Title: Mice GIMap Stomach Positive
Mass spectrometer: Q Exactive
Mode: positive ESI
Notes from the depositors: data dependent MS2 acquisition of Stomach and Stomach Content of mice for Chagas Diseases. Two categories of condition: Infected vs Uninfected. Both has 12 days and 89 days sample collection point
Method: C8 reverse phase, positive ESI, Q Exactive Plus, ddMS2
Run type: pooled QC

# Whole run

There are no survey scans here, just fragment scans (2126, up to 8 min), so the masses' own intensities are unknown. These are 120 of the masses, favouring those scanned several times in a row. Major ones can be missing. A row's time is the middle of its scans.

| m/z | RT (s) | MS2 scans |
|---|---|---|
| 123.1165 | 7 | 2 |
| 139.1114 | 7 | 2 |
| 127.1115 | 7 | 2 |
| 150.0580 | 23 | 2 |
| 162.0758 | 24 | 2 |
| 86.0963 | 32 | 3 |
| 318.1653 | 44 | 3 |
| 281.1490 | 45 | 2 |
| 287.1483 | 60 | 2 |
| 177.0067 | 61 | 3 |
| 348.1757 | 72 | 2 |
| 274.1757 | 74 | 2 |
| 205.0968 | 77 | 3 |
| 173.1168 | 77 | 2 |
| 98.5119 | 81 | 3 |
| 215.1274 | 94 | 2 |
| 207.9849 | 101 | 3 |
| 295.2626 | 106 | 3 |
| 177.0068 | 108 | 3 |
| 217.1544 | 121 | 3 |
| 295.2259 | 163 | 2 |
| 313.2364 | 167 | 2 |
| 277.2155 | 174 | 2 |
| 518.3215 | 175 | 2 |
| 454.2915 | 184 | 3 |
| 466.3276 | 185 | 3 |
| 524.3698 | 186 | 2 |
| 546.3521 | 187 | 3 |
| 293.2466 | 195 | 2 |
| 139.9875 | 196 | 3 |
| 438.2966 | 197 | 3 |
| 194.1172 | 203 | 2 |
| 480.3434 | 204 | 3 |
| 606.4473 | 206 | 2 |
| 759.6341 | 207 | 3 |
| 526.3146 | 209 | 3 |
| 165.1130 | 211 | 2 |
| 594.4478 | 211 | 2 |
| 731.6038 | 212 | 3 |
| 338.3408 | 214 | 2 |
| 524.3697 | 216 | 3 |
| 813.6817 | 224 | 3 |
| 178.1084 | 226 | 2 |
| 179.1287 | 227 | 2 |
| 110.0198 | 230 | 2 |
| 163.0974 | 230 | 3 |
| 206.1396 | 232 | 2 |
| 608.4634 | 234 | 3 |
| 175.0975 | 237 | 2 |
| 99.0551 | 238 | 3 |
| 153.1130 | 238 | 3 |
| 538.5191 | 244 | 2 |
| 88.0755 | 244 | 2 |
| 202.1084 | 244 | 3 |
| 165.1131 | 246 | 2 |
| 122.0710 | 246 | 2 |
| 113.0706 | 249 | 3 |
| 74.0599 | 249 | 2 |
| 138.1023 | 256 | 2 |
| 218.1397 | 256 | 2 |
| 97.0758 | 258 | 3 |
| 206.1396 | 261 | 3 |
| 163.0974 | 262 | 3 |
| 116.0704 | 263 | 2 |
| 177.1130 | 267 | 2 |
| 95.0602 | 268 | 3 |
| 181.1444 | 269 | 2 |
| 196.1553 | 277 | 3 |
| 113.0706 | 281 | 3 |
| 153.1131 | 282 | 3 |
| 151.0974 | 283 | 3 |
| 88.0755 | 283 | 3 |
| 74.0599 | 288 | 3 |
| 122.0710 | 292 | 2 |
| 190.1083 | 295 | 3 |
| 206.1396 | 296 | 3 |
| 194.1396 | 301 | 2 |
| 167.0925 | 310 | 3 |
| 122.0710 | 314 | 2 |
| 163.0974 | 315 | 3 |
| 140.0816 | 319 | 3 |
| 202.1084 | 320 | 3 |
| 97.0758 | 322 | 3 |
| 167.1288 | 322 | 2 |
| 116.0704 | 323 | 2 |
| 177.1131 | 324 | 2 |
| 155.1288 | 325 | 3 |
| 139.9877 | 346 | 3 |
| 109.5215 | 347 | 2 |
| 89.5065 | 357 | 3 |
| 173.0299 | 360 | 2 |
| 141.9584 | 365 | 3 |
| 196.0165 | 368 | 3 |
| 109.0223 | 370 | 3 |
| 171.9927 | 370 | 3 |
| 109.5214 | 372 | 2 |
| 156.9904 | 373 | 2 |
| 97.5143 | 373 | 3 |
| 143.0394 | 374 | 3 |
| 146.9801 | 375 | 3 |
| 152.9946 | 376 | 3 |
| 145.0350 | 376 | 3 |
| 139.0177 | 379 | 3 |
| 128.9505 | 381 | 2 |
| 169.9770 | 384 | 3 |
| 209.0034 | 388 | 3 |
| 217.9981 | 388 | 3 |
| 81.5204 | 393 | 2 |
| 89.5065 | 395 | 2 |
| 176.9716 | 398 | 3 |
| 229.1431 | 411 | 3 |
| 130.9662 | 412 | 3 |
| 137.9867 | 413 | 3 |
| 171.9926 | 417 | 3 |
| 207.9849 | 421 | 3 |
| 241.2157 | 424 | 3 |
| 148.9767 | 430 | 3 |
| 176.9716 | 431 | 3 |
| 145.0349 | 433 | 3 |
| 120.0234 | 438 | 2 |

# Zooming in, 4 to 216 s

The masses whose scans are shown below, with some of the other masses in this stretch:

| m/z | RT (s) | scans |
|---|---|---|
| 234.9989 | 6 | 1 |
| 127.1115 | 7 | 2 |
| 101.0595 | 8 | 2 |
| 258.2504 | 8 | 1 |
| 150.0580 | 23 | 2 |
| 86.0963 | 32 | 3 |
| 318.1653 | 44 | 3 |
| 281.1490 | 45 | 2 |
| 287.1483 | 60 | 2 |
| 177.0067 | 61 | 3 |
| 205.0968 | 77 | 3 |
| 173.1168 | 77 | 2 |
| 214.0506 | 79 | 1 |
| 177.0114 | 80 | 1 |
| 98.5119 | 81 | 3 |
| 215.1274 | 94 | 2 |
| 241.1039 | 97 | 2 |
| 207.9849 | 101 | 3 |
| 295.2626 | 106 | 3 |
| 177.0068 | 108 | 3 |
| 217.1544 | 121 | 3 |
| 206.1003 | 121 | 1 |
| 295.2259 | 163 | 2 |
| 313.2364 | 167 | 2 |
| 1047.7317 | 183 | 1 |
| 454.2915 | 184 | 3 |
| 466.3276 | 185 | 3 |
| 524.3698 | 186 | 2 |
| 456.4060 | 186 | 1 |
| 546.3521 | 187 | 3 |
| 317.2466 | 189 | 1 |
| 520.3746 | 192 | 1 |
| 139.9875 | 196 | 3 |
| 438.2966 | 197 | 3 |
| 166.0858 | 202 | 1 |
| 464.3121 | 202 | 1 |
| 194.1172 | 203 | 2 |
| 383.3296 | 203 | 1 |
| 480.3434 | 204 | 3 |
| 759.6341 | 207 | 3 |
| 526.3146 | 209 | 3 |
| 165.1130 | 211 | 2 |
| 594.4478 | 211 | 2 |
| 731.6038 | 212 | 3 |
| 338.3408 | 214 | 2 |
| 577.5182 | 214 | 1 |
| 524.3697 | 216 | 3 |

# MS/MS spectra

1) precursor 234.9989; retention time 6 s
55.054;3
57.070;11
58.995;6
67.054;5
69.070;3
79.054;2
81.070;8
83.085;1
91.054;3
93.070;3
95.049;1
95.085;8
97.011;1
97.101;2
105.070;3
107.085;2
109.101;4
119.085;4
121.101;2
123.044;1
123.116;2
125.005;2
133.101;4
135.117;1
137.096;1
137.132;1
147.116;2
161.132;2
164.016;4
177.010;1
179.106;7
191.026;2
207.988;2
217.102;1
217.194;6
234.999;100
Likely formula C10H6N2OS2 ([M+H]+, ion C10H7N2OS2+).

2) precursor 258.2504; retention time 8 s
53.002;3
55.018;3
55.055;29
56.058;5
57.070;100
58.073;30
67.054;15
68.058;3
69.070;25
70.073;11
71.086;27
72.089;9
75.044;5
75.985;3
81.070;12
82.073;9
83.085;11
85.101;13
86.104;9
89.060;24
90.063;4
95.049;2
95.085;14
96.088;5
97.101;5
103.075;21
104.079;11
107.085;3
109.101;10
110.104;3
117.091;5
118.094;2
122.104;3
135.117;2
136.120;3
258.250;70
The ion is C16H33O2+. What was isolated is the M+1 isotope of that ion. Confidence 0.97.

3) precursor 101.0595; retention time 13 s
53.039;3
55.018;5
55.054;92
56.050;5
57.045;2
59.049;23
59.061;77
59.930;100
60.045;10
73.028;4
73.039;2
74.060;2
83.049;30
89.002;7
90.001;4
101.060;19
Likely formula C5H8O2 ([M+H]+, ion C5H9O2+). Much of the strong signal is not assigned to this ion.

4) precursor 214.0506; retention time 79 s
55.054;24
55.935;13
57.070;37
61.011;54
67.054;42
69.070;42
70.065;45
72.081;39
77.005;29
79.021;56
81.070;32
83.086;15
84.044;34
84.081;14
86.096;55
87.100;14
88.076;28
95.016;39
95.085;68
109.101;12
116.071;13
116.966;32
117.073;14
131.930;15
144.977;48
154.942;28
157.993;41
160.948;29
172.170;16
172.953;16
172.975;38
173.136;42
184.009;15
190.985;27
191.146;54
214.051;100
Likely N-acetyl-dl-methionine, CSCCC(NC(C)=O)C(=O)O (C7H13NO3S, [M+Na]+). Confidence 0.78. Likely class: Carboxylic acids and derivatives. This ion alone may not settle the call.
Fragment ions: m/z 55.054 C4H7+; m/z 57.070 C4H9+; m/z 61.011 C2H5S+; m/z 67.054 C5H7+; m/z 69.070 C5H9+; m/z 70.065 C4H8N+; m/z 72.081 C4H10N+; m/z 77.005 C2H5OS+; m/z 79.021 C2H7OS+; m/z 81.070 C6H9+; m/z 83.086 C6H11+; m/z 84.044 C4H6NO+; m/z 84.081 C5H10N+; m/z 86.096 C5H12N+; m/z 88.076 C4H10NO+; m/z 95.016 C2H7O2S+; m/z 95.085 C7H11+; m/z 116.071 C5H10NO2+ loss of C2H3NaOS; m/z 117.073 C6H13S+ loss of CNNaO3; m/z 214.051 precursor

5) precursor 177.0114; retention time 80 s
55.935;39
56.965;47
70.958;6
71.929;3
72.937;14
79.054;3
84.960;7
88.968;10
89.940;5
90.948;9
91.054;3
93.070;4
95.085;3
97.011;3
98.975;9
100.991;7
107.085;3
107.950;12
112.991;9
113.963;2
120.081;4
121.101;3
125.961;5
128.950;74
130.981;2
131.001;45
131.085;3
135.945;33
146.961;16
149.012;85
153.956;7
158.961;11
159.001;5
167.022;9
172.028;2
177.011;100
Best ion formula, uncertain: C8H5N2OS+. Possibly formed in the source. Much of the strong signal is not assigned to this ion.

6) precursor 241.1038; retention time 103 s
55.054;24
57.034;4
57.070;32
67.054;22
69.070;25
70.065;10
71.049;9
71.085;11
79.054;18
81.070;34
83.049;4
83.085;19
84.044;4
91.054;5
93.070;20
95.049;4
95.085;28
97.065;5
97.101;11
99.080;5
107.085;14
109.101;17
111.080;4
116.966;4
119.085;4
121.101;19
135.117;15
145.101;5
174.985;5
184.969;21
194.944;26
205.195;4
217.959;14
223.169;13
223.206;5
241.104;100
Low-mass fragments fit 111.080 C7H11O+, 109.101 C8H13+, 99.080 C6H11O+, 97.101 C7H13+, 97.065 C6H9O+, 95.085 C7H11+, 91.054 C7H7+, 84.044 C4H6NO+, 83.085 C6H11+, 83.049 C5H7O+, 81.070 C6H9+, 79.054 C6H7+, 71.085 C5H11+, 71.049 C4H7O+, 69.070 C5H9+, 67.054 C5H7+, 57.070 C4H9+, 57.034 C3H5O+, 55.054 C4H7+. No confident formula. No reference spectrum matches.

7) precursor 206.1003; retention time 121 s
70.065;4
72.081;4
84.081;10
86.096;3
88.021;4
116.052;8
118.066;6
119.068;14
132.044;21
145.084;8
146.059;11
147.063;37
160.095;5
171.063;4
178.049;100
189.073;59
The ion is C11H13N2O2+. What was isolated is the M+1 isotope of that ion.

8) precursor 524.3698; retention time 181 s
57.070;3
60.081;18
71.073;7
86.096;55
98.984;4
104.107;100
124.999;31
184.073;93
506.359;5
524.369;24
Level 3: LPC 18:0 | C26H54NO7P | [M+H]+.
Fragment ions: m/z 60.081 C3H10N+; m/z 86.096 C5H12N+; m/z 98.984 H4O4P+; m/z 104.107 C5H14NO+; m/z 124.999 C2H6O4P+; m/z 184.073 C5H15NO4P+; m/z 506.359 C26H53NO6P+ loss of H2O; m/z 524.369 precursor

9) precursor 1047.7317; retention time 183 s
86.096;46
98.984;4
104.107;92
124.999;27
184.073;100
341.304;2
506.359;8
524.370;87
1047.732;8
Comes out with scan 8, and the two masses fit one molecule, C26H54NO7P, as [M+H]+ there and [2M+H]+ here. The ion is then C52H109N2O14P2+.
Fragment ions: m/z 86.096 C5H12N+; m/z 98.984 H4O4P+; m/z 104.107 C5H14NO+; m/z 124.999 C2H6O4P+; m/z 184.073 C5H15NO4P+; m/z 506.359 C26H53NO6P+; m/z 1047.732 precursor

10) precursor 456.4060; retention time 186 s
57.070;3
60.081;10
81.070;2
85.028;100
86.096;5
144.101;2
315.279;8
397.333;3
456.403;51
The ion is C27H54NO4+. Confidence 1.00.
Fragment ions: m/z 60.081 C3H10N+; m/z 85.028 C4H5O2+; m/z 86.096 C5H12N+; m/z 456.403 precursor

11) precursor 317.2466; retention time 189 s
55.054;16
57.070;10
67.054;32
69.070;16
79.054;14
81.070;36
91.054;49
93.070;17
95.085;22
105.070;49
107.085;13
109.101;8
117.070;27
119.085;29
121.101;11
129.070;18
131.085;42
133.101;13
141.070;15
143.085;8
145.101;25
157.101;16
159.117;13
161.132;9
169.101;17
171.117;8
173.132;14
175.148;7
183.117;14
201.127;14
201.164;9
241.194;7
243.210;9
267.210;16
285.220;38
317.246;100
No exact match. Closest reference: FA 20:4;O ([M+H-H2O]+ 303.2319), shifted by +14.0157 (+CH2). Ion formula C21H33O2+. Most simply one more CH2 (methylated form or homolog), position undetermined. The formula is firmer than the structure.
Fragment ions: m/z 55.054 C4H7+; m/z 57.070 C4H9+; m/z 67.054 C5H7+; m/z 69.070 C5H9+; m/z 79.054 C6H7+; m/z 81.070 C6H9+; m/z 91.054 C7H7+; m/z 93.070 C7H9+; m/z 95.085 C7H11+; m/z 105.070 C8H9+; m/z 107.085 C8H11+; m/z 109.101 C8H13+; m/z 117.070 C9H9+; m/z 119.085 C9H11+; m/z 121.101 C9H13+; m/z 129.070 C10H9+; m/z 131.085 C10H11+; m/z 133.101 C10H13+; m/z 143.085 C11H11+; m/z 145.101 C11H13+; m/z 157.101 C12H13+; m/z 159.117 C12H15+; m/z 161.132 C12H17+; m/z 171.117 C13H15+; m/z 173.132 C13H17+; m/z 175.148 C13H19+; m/z 201.127 C14H17O+; m/z 201.164 C15H21+; m/z 285.220 C20H29O+ loss of CH4O; m/z 317.246 precursor

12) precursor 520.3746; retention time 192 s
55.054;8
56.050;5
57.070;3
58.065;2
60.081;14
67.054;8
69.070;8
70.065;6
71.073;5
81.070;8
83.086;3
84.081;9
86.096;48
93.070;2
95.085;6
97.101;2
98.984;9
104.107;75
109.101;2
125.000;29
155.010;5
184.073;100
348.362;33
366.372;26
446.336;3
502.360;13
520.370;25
The ion is C27H55NO6P+. Confidence 0.96. Likely class: Glycerophospholipids.
Fragment ions: m/z 55.054 C4H7+; m/z 56.050 C3H6N+; m/z 60.081 C3H10N+; m/z 67.054 C5H7+; m/z 69.070 C5H9+; m/z 70.065 C4H8N+; m/z 81.070 C6H9+; m/z 84.081 C5H10N+; m/z 86.096 C5H12N+; m/z 95.085 C7H11+; m/z 98.984 H4O4P+; m/z 104.107 C5H14NO+; m/z 125.000 C2H6O4P+; m/z 155.010 C3H8O5P+; m/z 184.073 C5H15NO4P+; m/z 348.362 C24H46N+; m/z 366.372 C24H48NO+; m/z 520.370 precursor

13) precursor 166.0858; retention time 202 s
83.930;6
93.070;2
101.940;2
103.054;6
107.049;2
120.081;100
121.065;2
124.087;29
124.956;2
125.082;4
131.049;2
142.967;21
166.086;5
Likely formula C9H11NO2 ([M+H]+, ion C9H12NO2+). Confidence 0.98. Likely class: Carboxylic acids and derivatives.
Fragment ions: m/z 103.054 C8H7+ loss of CH5NO2; m/z 120.081 C8H10N+ loss of CH2O2; m/z 166.086 precursor
Candidates for C9H11NO2 [M+H]+, with the chance of each: Phenylalanine, NC(Cc1ccccc1)C(=O)O, p=0.45; not listed, p=0.55

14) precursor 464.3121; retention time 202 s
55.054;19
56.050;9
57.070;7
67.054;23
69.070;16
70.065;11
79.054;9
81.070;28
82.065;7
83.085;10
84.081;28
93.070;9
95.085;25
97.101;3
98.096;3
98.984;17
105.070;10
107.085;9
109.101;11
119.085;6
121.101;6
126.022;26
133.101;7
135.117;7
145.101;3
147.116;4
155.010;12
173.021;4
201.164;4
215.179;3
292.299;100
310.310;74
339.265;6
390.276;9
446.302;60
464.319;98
Tentative: LPE O-18:2 (C23H46NO6P, [M+H]+).
Fragment ions: m/z 70.065 C4H8N+; m/z 79.054 C6H7+; m/z 81.070 C6H9+; m/z 82.065 C5H8N+; m/z 83.085 C6H11+; m/z 84.081 C5H10N+; m/z 93.070 C7H9+; m/z 95.085 C7H11+; m/z 97.101 C7H13+; m/z 98.984 H4O4P+; m/z 107.085 C8H11+; m/z 109.101 C8H13+; m/z 121.101 C9H13+; m/z 135.117 C10H15+; m/z 155.010 C3H8O5P+; m/z 292.299 C20H38N+; m/z 310.310 C20H40NO+; m/z 390.276 C20H41NO4P+ loss of C3H6O2; m/z 446.302 C23H45NO5P+ loss of H2O

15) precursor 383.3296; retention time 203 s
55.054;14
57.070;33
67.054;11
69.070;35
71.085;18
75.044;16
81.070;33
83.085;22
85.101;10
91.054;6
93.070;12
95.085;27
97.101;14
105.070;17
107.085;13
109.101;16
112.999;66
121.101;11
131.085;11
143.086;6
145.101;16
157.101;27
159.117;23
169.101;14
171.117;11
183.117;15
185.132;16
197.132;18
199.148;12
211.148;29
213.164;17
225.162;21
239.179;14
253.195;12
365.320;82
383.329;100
The ion is C27H43O+. Confidence 1.00. Likely class: Steroids and steroid derivatives.
Fragment ions: m/z 55.054 C4H7+; m/z 57.070 C4H9+; m/z 67.054 C5H7+; m/z 69.070 C5H9+; m/z 71.085 C5H11+; m/z 81.070 C6H9+; m/z 83.085 C6H11+; m/z 85.101 C6H13+; m/z 91.054 C7H7+; m/z 93.070 C7H9+; m/z 95.085 C7H11+; m/z 97.101 C7H13+; m/z 105.070 C8H9+; m/z 107.085 C8H11+; m/z 109.101 C8H13+; m/z 121.101 C9H13+; m/z 131.085 C10H11+; m/z 143.086 C11H11+; m/z 145.101 C11H13+; m/z 157.101 C12H13+; m/z 159.117 C12H15+; m/z 169.101 C13H13+; m/z 171.117 C13H15+; m/z 183.117 C14H15+; m/z 185.132 C14H17+; m/z 197.132 C15H17+; m/z 199.148 C15H19+; m/z 211.148 C16H19+; m/z 213.164 C16H21+; m/z 225.162 C17H21+; m/z 239.179 C18H23+; m/z 253.195 C19H25+; m/z 365.320 C27H41+ loss of H2O; m/z 383.329 precursor
Candidates, with the chance of each: CC(C)CCCC(C)C1CCC2C3C(O)C=C4CC(O)CCC4(C)C3CC(O)C12C as [M+H-2H2O]+, p=0.07; cholesta-6,8(14)-dien-3beta,5alpha-diol, CC(C)CCCC(C)C1CCC2=C3C=CC4(O)CC(O)CCC4(C)C3CCC21C as [M+H-H2O]+, p=0.03; cholesta-5,7-dien-3beta,25-diol, CC(CCCC(C)(C)O)C1CCC2C3=CC=C4CC(O)CCC4(C)C3CCC21C as [M+H-H2O]+, p=0.03; CC(C)CCCC(C)C1CCC2=C3CC(O)C4(O)CC(O)CCC4(C)C3CCC21C as [M+H-2H2O]+ (in silico), p=0.03; not listed, p=0.84

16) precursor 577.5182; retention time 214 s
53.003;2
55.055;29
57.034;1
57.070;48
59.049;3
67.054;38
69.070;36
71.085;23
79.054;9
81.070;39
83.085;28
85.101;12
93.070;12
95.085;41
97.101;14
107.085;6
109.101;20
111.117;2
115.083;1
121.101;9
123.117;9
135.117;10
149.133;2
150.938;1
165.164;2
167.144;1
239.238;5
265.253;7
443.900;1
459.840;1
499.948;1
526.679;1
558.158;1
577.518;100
Best ion formula, uncertain: C37H69O4+.
Fragment ions: m/z 55.055 C4H7+; m/z 57.070 C4H9+; m/z 59.049 C3H7O+; m/z 67.054 C5H7+; m/z 69.070 C5H9+; m/z 71.085 C5H11+; m/z 79.054 C6H7+; m/z 81.070 C6H9+; m/z 83.085 C6H11+; m/z 85.101 C6H13+; m/z 93.070 C7H9+; m/z 95.085 C7H11+; m/z 97.101 C7H13+; m/z 107.085 C8H11+; m/z 109.101 C8H13+; m/z 121.101 C9H13+; m/z 123.117 C9H15+; m/z 135.117 C10H15+; m/z 149.133 C11H17+; m/z 165.164 C12H21+; m/z 265.253 C18H33O+; m/z 577.518 precursor

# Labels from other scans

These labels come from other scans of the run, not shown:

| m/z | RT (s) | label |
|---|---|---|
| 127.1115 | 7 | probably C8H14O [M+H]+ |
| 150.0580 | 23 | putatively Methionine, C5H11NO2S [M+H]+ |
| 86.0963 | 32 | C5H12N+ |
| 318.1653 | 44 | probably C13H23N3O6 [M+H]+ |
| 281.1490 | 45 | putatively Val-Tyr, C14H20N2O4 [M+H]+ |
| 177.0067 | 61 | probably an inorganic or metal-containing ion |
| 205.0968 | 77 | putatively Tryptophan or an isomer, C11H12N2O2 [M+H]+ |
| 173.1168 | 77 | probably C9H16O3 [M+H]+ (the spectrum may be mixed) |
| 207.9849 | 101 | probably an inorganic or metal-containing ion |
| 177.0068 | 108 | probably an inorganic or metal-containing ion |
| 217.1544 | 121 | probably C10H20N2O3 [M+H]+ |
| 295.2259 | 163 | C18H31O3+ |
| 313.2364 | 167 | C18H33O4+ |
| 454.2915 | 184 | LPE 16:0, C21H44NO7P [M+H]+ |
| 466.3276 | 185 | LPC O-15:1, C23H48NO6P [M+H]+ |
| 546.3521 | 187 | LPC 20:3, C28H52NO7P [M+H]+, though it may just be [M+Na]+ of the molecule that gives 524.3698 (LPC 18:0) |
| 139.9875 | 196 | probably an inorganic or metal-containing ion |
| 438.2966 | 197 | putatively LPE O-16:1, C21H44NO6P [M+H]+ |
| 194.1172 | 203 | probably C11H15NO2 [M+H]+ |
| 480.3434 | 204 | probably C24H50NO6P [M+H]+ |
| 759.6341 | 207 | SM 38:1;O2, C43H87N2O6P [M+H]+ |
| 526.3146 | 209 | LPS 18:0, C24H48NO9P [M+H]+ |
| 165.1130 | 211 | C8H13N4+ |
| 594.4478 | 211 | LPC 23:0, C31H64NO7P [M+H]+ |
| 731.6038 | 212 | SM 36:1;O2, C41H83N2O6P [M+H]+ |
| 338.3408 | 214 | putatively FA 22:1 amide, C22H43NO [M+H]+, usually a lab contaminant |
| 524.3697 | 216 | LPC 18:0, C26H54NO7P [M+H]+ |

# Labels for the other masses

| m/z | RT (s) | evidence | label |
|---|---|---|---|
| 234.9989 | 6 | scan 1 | probably C10H6N2OS2 [M+H]+ |
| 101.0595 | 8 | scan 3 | probably C5H8O2 [M+H]+ (the spectrum may be mixed) |
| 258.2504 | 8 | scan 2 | perhaps an isotope peak of C16H33O2+ |
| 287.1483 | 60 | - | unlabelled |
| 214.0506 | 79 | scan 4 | likely N-acetyl-dl-methionine, C7H13NO3S [M+Na]+ |
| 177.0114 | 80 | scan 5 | tentatively C8H5N2OS+ (the spectrum may be mixed) |
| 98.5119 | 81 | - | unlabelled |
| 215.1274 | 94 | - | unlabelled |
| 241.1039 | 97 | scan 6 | unlabelled |
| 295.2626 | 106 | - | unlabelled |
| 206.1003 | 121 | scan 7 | perhaps an isotope peak of C11H13N2O2+ |
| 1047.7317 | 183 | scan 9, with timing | probably [2M+H]+ of the molecule that gives 524.3698 (LPC 18:0) |
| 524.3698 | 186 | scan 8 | LPC 18:0, C26H54NO7P [M+H]+ |
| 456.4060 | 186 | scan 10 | C27H54NO4+ |
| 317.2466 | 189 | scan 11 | C21H33O2+ |
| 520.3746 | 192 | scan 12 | C27H55NO6P+ |
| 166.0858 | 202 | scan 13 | probably C9H11NO2 [M+H]+ |
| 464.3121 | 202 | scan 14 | tentatively LPE O-18:2 or an isomer, C23H46NO6P [M+H]+ |
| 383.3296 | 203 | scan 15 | C27H43O+ |
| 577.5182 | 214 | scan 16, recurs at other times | tentatively C37H69O4+ (perhaps background, or a peak's tail) |

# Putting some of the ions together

- At 186 s, 2 masses probably come from one molecule, LPC 18:0 (C26H54NO7P): 524.3698 [M+H]+ and 1047.7317 [2M+H]+.